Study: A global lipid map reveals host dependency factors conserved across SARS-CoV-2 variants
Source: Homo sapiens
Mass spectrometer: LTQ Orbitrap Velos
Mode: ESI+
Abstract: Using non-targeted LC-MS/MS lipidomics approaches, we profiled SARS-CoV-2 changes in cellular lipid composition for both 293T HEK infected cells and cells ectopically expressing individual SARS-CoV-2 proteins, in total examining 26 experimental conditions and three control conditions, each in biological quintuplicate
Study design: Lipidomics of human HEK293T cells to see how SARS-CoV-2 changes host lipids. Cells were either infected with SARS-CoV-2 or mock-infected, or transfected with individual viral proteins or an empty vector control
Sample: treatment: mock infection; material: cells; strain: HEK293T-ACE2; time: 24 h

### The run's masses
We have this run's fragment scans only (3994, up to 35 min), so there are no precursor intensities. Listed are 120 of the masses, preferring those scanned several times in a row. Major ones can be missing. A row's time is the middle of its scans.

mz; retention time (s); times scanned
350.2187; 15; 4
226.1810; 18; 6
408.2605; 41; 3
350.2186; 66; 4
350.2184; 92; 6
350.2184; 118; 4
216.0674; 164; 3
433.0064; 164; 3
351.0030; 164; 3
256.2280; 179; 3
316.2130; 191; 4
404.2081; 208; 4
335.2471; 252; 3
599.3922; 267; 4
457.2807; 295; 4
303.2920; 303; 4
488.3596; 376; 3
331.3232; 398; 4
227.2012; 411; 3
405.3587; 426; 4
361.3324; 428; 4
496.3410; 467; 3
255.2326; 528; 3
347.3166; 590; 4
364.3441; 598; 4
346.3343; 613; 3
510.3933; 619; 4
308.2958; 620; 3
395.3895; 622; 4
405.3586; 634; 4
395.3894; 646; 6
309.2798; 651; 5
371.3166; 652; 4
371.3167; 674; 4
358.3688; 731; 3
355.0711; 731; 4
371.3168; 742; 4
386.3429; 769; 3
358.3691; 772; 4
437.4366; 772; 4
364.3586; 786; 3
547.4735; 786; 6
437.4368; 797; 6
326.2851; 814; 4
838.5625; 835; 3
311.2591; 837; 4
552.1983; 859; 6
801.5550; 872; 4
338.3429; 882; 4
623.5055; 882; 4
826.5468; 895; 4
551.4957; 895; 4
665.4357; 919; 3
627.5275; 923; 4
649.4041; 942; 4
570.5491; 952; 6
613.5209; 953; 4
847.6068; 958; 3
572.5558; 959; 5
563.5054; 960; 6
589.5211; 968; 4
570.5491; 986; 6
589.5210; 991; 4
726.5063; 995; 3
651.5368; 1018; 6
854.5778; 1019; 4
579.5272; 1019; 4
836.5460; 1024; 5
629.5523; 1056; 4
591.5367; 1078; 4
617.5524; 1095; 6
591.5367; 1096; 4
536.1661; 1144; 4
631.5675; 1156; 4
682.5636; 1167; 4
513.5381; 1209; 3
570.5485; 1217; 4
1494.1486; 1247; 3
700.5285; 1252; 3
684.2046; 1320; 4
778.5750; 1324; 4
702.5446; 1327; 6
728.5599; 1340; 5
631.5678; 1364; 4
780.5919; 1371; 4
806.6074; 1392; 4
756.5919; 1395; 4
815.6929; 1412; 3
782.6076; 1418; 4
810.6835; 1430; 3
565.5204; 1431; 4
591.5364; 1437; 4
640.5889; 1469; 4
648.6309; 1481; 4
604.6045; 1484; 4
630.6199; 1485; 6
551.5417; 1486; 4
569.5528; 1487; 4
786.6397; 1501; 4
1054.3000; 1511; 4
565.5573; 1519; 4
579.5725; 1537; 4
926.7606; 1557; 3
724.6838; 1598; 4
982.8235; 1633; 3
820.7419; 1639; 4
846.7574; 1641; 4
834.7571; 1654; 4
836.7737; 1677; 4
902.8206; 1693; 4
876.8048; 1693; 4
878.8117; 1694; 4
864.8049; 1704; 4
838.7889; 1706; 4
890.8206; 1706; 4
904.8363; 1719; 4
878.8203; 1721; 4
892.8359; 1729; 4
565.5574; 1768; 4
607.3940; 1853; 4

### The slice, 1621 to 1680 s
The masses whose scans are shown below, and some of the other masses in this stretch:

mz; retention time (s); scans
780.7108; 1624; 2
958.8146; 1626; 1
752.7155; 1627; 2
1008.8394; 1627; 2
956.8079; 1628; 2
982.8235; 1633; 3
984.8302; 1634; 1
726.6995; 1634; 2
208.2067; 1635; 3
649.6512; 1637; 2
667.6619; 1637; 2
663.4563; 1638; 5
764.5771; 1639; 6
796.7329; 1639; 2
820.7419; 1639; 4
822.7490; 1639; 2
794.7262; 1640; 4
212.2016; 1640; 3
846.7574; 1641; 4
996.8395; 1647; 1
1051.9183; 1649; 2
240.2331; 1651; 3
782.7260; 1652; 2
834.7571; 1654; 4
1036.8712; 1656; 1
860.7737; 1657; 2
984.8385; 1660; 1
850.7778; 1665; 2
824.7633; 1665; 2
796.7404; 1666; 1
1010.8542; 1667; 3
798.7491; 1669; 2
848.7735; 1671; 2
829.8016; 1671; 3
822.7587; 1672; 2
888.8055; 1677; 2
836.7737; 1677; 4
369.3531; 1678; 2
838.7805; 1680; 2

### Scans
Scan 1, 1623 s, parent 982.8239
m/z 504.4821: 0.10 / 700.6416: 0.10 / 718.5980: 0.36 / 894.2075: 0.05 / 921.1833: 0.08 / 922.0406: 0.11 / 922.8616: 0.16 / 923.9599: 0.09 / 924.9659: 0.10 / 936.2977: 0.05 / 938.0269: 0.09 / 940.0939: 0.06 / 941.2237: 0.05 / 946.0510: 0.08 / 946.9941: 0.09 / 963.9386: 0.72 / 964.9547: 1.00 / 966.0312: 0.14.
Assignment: Ion formula probably C58H113NO8P+. Another ion of the same compound would help confirm this.

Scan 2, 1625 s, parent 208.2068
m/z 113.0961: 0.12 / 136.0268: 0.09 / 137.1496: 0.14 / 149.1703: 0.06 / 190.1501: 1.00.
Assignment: Ion formula probably C14H26N+. Much of the strong signal is not assigned to this ion.

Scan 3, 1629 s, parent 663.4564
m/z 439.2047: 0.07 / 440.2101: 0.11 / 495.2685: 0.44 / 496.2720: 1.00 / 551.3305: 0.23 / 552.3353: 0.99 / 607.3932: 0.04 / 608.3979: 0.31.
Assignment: [M+H]+ of C42H63O4P, probably Tris(2,4-di-tert-butylphenyl)phosphate, CC(C)(C)c1ccc(OP(=O)(Oc2ccc(C(C)(C)C)cc2C(C)(C)C)Oc2ccc(C(C)(C)C)cc2C(C)(C)C)c(C(C)(C)C)c1.

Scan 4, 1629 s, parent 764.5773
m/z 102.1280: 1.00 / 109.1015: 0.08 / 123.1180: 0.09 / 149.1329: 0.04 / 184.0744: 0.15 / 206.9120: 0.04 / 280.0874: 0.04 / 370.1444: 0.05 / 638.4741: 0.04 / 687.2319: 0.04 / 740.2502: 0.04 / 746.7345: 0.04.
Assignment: Fragments with one fitting formula: 123.1180 C9H15+, 109.1015 C8H13+, 102.1280 C6H16N+.

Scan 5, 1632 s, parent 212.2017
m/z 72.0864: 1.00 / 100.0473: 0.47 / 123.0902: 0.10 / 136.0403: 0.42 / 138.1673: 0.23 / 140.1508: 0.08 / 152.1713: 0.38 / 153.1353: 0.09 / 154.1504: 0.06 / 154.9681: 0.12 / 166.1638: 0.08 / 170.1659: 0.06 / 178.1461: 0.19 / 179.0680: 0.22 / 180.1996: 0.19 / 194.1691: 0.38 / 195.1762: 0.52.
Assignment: Ion formula probably C13H26NO+. Much of the strong signal is not assigned to this ion.

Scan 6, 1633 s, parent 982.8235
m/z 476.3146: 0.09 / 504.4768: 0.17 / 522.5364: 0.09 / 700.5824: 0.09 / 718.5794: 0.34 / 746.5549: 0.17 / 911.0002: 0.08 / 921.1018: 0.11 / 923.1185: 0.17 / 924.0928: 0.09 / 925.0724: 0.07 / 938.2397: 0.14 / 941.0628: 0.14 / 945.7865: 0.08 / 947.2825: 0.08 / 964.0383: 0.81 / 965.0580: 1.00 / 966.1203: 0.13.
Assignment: Ion formula C58H113NO8P+; adduct and structure open. Another ion of the same compound would help confirm this.

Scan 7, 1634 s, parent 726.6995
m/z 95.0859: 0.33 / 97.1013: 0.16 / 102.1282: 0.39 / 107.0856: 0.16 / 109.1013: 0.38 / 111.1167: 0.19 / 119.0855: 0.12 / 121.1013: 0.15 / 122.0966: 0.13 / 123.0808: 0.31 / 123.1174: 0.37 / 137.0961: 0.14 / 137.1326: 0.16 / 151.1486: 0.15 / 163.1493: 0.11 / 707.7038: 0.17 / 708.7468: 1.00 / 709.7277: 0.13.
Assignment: Ion formula probably C45H92NO5+. A better scan would help confirm this. (p = 0.85).
Peaks:
- 95.0859 C7H11+
- 97.1013 C7H13+
- 102.1282 C6H16N+
- 107.0856 C8H11+
- 109.1013 C8H13+
- 111.1167 C8H15+
- 119.0855 C9H11+
- 121.1013 C9H13+
- 122.0966 C8H12N+
- 123.0808 C8H11O+
- 123.1174 C9H15+
- 137.0961 C9H13O+
- 137.1326 C10H17+
- 151.1486 C11H19+
- 163.1493 C12H19+

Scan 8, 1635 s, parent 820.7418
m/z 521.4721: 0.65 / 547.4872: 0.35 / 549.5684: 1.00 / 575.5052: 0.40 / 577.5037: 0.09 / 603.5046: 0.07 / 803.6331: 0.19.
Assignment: Ion formula probably C51H98NO6+.

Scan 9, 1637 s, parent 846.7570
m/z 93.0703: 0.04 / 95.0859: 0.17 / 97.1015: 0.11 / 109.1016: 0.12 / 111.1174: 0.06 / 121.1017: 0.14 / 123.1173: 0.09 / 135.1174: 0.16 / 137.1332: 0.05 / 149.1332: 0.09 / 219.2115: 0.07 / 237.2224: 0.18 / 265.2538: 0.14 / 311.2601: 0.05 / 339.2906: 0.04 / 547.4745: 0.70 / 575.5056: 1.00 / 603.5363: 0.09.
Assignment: triacylglycerol; TG 50:3; C53H96O6; [M+NH4]+.
Peaks:
- 93.0703 C7H9+
- 95.0859 C7H11+
- 97.1015 C7H13+
- 109.1016 C8H13+
- 111.1174 C8H15+
- 121.1017 C9H13+
- 123.1173 C9H15+
- 135.1174 C10H15+
- 137.1332 C10H17+
- 149.1332 C11H17+
- 219.2115 C16H27+
- 237.2224 C16H29O+
- 265.2538 C18H33O+
- 311.2601 C19H35O3+
- 339.2906 C21H39O3+
- 547.4745 C35H63O4+
- 575.5056 C37H67O4+
- 603.5363 C39H71O4+

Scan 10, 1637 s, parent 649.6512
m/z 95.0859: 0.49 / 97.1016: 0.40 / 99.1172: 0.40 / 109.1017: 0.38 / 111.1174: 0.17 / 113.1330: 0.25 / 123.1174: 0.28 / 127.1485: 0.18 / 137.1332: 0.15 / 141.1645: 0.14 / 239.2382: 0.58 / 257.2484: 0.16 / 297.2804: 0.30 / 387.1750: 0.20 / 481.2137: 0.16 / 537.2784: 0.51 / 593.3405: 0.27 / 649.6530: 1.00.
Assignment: Fragments with one fitting formula: 141.1645 C10H21+, 137.1332 C10H17+, 127.1485 C9H19+, 123.1174 C9H15+, 113.1330 C8H17+, 111.1174 C8H15+, 109.1017 C8H13+, 99.1172 C7H15+, 97.1016 C7H13+, 95.0859 C7H11+.

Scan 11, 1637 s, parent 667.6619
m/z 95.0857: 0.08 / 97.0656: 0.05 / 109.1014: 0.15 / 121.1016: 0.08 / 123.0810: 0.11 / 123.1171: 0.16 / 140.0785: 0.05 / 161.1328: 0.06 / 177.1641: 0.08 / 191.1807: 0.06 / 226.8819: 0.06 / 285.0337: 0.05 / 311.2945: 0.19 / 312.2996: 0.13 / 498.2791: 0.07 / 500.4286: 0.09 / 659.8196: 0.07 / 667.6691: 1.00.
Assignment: Ranked ion formulas (unconfirmed): C43H87O4+ 0.59. Top candidate: [M+H]+ of C43H86O4. If C43H87O4+: assigned product ions: 311.2945 C20H39O2+, 191.1807 C14H23+, 177.1641 C13H21+, 161.1328 C12H17+, 123.1171 C9H15+, 123.0810 C8H11O+, 121.1016 C9H13+, 109.1014 C8H13+, 97.0656 C6H9O+, 95.0857 C7H11+.

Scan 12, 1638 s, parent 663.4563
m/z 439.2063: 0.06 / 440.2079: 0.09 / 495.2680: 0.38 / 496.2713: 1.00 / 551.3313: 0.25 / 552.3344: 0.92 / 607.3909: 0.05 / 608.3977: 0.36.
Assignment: [M+H]+ of C42H63O4P, probably Tris(2,4-di-tert-butylphenyl)phosphate, CC(C)(C)c1ccc(OP(=O)(Oc2ccc(C(C)(C)C)cc2C(C)(C)C)Oc2ccc(C(C)(C)C)cc2C(C)(C)C)c(C(C)(C)C)c1.

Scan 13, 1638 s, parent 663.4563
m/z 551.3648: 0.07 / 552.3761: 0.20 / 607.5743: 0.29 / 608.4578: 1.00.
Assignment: Ion formula C42H64O4P+; adduct and structure open. A better scan would help confirm this. Much of the strong signal is not assigned to this ion.

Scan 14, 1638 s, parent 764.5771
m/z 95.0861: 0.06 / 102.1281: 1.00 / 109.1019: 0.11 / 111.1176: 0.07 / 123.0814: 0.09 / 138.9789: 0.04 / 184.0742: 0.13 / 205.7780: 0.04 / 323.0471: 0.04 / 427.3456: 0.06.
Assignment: Fragments with one fitting formula: 123.0814 C8H11O+, 111.1176 C8H15+, 109.1019 C8H13+, 102.1281 C6H16N+, 95.0861 C7H11+.

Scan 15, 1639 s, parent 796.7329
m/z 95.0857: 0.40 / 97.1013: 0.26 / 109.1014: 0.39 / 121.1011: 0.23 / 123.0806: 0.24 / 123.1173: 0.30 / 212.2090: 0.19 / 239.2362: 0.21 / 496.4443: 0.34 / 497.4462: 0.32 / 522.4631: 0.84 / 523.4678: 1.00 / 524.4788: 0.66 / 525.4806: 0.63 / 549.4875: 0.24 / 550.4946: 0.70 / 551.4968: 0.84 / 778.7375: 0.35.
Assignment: Ion formula probably C49H96NO6+. The selected precursor is its M+2 isotope peak.

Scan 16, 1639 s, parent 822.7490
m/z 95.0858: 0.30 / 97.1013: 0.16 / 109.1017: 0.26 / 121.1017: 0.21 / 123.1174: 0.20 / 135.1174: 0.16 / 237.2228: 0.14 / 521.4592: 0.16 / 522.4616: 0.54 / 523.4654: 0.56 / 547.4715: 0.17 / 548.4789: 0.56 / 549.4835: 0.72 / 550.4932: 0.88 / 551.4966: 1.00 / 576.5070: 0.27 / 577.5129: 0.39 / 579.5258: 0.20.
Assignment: Ion formula probably C51H98NO6+. The selected precursor is its M+2 isotope peak.

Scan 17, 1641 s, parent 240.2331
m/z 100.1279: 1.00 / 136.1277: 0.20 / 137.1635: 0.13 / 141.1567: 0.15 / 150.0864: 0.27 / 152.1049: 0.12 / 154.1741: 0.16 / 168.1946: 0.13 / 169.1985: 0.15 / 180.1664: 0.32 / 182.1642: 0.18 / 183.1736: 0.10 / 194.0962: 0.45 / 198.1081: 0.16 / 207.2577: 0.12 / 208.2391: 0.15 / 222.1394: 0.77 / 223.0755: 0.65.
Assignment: Ion formula probably C15H30NO+. Much of the strong signal is not assigned to this ion.

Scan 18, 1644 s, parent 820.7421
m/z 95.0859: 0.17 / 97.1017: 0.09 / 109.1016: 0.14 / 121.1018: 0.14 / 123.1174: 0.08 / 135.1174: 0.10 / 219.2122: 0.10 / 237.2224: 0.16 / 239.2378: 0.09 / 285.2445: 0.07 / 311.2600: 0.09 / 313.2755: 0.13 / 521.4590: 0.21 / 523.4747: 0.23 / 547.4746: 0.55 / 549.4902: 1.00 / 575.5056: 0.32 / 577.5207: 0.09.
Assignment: Lipid: TG 48:2 (C51H94O6, [M+NH4]+).
Peaks:
- 95.0859 C7H11+
- 97.1017 C7H13+
- 109.1016 C8H13+
- 121.1018 C9H13+
- 123.1174 C9H15+
- 135.1174 C10H15+
- 219.2122 C16H27+
- 237.2224 C16H29O+
- 239.2378 C16H31O+
- 285.2445 C17H33O3+
- 311.2600 C19H35O3+
- 313.2755 C19H37O3+
- 521.4590 C33H61O4+
- 523.4747 C33H63O4+
- 547.4746 C35H63O4+
- 549.4902 C35H65O4+
- 575.5056 C37H67O4+
- 577.5207 C37H69O4+

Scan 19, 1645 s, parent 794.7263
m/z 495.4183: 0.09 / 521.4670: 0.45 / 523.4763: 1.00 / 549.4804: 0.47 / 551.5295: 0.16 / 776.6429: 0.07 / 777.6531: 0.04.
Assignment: Ion formula probably C49H96NO6+.
Peaks:
- 523.4763 C33H63O4+

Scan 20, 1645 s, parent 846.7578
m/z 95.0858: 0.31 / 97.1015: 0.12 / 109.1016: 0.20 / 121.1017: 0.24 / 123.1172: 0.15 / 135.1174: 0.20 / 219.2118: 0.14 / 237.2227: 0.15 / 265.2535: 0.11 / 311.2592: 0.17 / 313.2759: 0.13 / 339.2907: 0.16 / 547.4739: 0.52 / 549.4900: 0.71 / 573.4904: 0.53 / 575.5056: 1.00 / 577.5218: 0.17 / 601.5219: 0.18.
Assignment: Level 3: TG 50:3 | C53H96O6 | [M+NH4]+.
Peaks:
- 95.0858 C7H11+
- 97.1015 C7H13+
- 109.1016 C8H13+
- 121.1017 C9H13+
- 123.1172 C9H15+
- 135.1174 C10H15+
- 219.2118 C16H27+
- 237.2227 C16H29O+
- 265.2535 C18H33O+
- 311.2592 C19H35O3+
- 313.2759 C19H37O3+
- 339.2907 C21H39O3+
- 547.4739 C35H63O4+
- 549.4900 C35H65O4+
- 573.4904 C37H65O4+
- 575.5056 C37H67O4+
- 577.5218 C37H69O4+
- 601.5219 C39H69O4+

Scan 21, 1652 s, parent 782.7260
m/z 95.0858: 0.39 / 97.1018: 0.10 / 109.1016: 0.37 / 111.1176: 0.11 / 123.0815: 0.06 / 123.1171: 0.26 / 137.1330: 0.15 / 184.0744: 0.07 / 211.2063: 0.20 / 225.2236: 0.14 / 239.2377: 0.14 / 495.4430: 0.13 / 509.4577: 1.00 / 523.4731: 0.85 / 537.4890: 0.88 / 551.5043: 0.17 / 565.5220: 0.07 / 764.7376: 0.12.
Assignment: Lipid: TG 45:0 (C48H92O6, [M+NH4]+).
Peaks:
- 95.0858 C7H11+
- 97.1018 C7H13+
- 109.1016 C8H13+
- 111.1176 C8H15+
- 123.0815 C8H11O+
- 123.1171 C9H15+
- 137.1330 C10H17+
- 211.2063 C14H27O+
- 239.2377 C16H31O+
- 495.4430 C31H59O4+
- 509.4577 C32H61O4+
- 523.4731 C33H63O4+
- 537.4890 C34H65O4+
- 551.5043 C35H67O4+
- 565.5220 C36H69O4+

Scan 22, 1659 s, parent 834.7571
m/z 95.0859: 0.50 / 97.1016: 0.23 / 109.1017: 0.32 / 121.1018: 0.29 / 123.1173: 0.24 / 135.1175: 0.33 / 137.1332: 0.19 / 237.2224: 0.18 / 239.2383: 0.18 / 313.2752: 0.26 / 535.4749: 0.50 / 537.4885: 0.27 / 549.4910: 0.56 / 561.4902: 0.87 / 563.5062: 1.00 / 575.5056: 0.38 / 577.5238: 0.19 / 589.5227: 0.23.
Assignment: Level 3: TG 49:2 | C52H96O6 | [M+NH4]+.
Peaks:
- 95.0859 C7H11+
- 97.1016 C7H13+
- 109.1017 C8H13+
- 121.1018 C9H13+
- 123.1173 C9H15+
- 135.1175 C10H15+
- 137.1332 C10H17+
- 237.2224 C16H29O+
- 239.2383 C16H31O+
- 313.2752 C19H37O3+
- 535.4749 C34H63O4+
- 537.4885 C34H65O4+
- 549.4910 C35H65O4+
- 561.4902 C36H65O4+
- 563.5062 C36H67O4+
- 575.5056 C37H67O4+
- 577.5238 C37H69O4+
- 589.5227 C38H69O4+

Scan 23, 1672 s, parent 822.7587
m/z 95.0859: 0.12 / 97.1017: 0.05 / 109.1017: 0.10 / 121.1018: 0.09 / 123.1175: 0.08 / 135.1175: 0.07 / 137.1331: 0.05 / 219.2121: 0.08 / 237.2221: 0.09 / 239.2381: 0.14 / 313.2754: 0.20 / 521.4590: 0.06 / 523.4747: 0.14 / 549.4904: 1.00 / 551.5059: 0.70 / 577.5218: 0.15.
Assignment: triacylglycerol; TG 48:1; C51H96O6; [M+NH4]+. Only the total of carbons and double bonds is known.
Peaks:
- 95.0859 C7H11+
- 97.1017 C7H13+
- 109.1017 C8H13+
- 121.1018 C9H13+
- 123.1175 C9H15+
- 135.1175 C10H15+
- 137.1331 C10H17+
- 219.2121 C16H27+
- 237.2221 C16H29O+
- 239.2381 C16H31O+
- 313.2754 C19H37O3+
- 521.4590 C33H61O4+
- 523.4747 C33H63O4+
- 549.4904 C35H65O4+
- 551.5059 C35H67O4+
- 577.5218 C37H69O4+

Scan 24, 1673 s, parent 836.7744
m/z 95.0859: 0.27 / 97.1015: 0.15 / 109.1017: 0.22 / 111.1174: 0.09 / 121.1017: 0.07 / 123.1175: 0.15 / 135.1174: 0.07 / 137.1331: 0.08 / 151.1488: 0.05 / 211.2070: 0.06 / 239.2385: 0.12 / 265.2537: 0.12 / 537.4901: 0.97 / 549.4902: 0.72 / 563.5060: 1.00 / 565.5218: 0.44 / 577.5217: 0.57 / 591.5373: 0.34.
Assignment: Level 3: TG 49:1 | C52H98O6 | [M+NH4]+. Only the total of carbons and double bonds is known.
Peaks:
- 95.0859 C7H11+
- 97.1015 C7H13+
- 109.1017 C8H13+
- 111.1174 C8H15+
- 121.1017 C9H13+
- 123.1175 C9H15+
- 135.1174 C10H15+
- 137.1331 C10H17+
- 151.1488 C11H19+
- 211.2070 C14H27O+
- 239.2385 C16H31O+
- 265.2537 C18H33O+
- 537.4901 C34H65O4+
- 549.4902 C35H65O4+
- 563.5060 C36H67O4+
- 565.5218 C36H69O4+
- 577.5217 C37H69O4+
- 591.5373 C38H71O4+

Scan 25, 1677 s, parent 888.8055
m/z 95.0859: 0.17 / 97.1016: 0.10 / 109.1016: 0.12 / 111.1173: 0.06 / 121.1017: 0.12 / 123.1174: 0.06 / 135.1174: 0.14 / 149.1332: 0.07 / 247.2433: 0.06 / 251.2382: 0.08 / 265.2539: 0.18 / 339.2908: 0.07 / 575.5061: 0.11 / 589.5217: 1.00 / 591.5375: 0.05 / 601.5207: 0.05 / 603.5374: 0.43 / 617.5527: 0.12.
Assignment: Level 3: TG 53:3 | C56H102O6 | [M+NH4]+.
Peaks:
- 95.0859 C7H11+
- 97.1016 C7H13+
- 109.1016 C8H13+
- 111.1173 C8H15+
- 121.1017 C9H13+
- 123.1174 C9H15+
- 135.1174 C10H15+
- 149.1332 C11H17+
- 247.2433 C18H31+
- 251.2382 C17H31O+
- 265.2539 C18H33O+
- 339.2908 C21H39O3+
- 575.5061 C37H67O4+
- 589.5217 C38H69O4+
- 591.5375 C38H71O4+
- 601.5207 C39H69O4+
- 603.5374 C39H71O4+
- 617.5527 C40H73O4+

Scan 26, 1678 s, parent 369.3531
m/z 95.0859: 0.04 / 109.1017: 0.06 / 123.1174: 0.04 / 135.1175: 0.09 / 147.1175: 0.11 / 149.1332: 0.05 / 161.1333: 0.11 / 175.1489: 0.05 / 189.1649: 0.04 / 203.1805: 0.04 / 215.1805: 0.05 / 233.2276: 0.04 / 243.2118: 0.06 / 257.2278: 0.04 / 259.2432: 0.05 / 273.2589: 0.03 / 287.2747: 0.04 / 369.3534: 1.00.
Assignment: Ion formula C27H45+; adduct and structure open. (p = 1.00). Likely class: Steroids and steroid derivatives.
Peaks:
- 95.0859 C7H11+
- 109.1017 C8H13+
- 123.1174 C9H15+
- 135.1175 C10H15+
- 147.1175 C11H15+
- 149.1332 C11H17+
- 161.1333 C12H17+
- 175.1489 C13H19+
- 189.1649 C14H21+
- 203.1805 C15H23+
- 215.1805 C16H23+
- 233.2276 C17H29+
- 243.2118 C18H27+
- 257.2278 C19H29+
- 259.2432 C19H31+
- 273.2589 C20H33+ (loss of C7H12)
- 287.2747 C21H35+ (loss of C6H10)
- 369.3534 C27H45+ precursor

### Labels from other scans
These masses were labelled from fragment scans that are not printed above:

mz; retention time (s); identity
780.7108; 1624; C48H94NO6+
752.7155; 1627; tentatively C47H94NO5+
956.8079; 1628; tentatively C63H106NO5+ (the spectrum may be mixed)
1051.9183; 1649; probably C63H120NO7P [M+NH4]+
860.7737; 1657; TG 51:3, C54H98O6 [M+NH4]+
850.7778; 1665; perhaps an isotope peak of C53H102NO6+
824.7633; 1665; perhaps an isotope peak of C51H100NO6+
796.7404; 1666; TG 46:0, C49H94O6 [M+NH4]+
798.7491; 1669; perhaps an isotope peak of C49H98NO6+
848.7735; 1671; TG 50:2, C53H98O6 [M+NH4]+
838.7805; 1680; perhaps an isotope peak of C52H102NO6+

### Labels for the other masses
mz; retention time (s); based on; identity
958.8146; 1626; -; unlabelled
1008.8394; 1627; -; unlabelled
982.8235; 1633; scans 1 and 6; tentatively C58H113NO8P+
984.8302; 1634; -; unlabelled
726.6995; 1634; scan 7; tentatively C45H92NO5+
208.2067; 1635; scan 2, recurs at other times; tentatively C14H26N+ (the spectrum may be mixed) (perhaps background, or a peak's tail)
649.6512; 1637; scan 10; unlabelled
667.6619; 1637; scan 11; unlabelled
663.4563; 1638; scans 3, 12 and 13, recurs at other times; likely Tris(2,4-di-tert-butylphenyl)phosphate, C42H63O4P [M+H]+, usually a lab contaminant (perhaps background, or a peak's tail)
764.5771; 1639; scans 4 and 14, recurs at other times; unlabelled (perhaps background, or a peak's tail)
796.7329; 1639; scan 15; perhaps an isotope peak of C49H96NO6+
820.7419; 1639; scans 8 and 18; TG 48:2, C51H94O6 [M+NH4]+
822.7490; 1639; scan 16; perhaps an isotope peak of C51H98NO6+
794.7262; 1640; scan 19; tentatively C49H96NO6+
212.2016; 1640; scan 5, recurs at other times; tentatively C13H26NO+ (the spectrum may be mixed) (perhaps background, or a peak's tail)
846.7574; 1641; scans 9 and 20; TG 50:3, C53H96O6 [M+NH4]+
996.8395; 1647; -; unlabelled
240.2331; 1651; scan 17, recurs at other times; tentatively C15H30NO+ (the spectrum may be mixed) (perhaps background, or a peak's tail)
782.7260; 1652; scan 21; TG 45:0, C48H92O6 [M+NH4]+
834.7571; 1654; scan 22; TG 49:2, C52H96O6 [M+NH4]+
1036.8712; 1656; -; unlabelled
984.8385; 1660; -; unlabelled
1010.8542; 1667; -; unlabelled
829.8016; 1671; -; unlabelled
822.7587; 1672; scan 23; TG 48:1, C51H96O6 [M+NH4]+
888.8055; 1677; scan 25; TG 53:3, C56H102O6 [M+NH4]+
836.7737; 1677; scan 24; TG 49:1, C52H98O6 [M+NH4]+
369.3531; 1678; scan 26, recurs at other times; C27H45+ (perhaps background, or a peak's tail)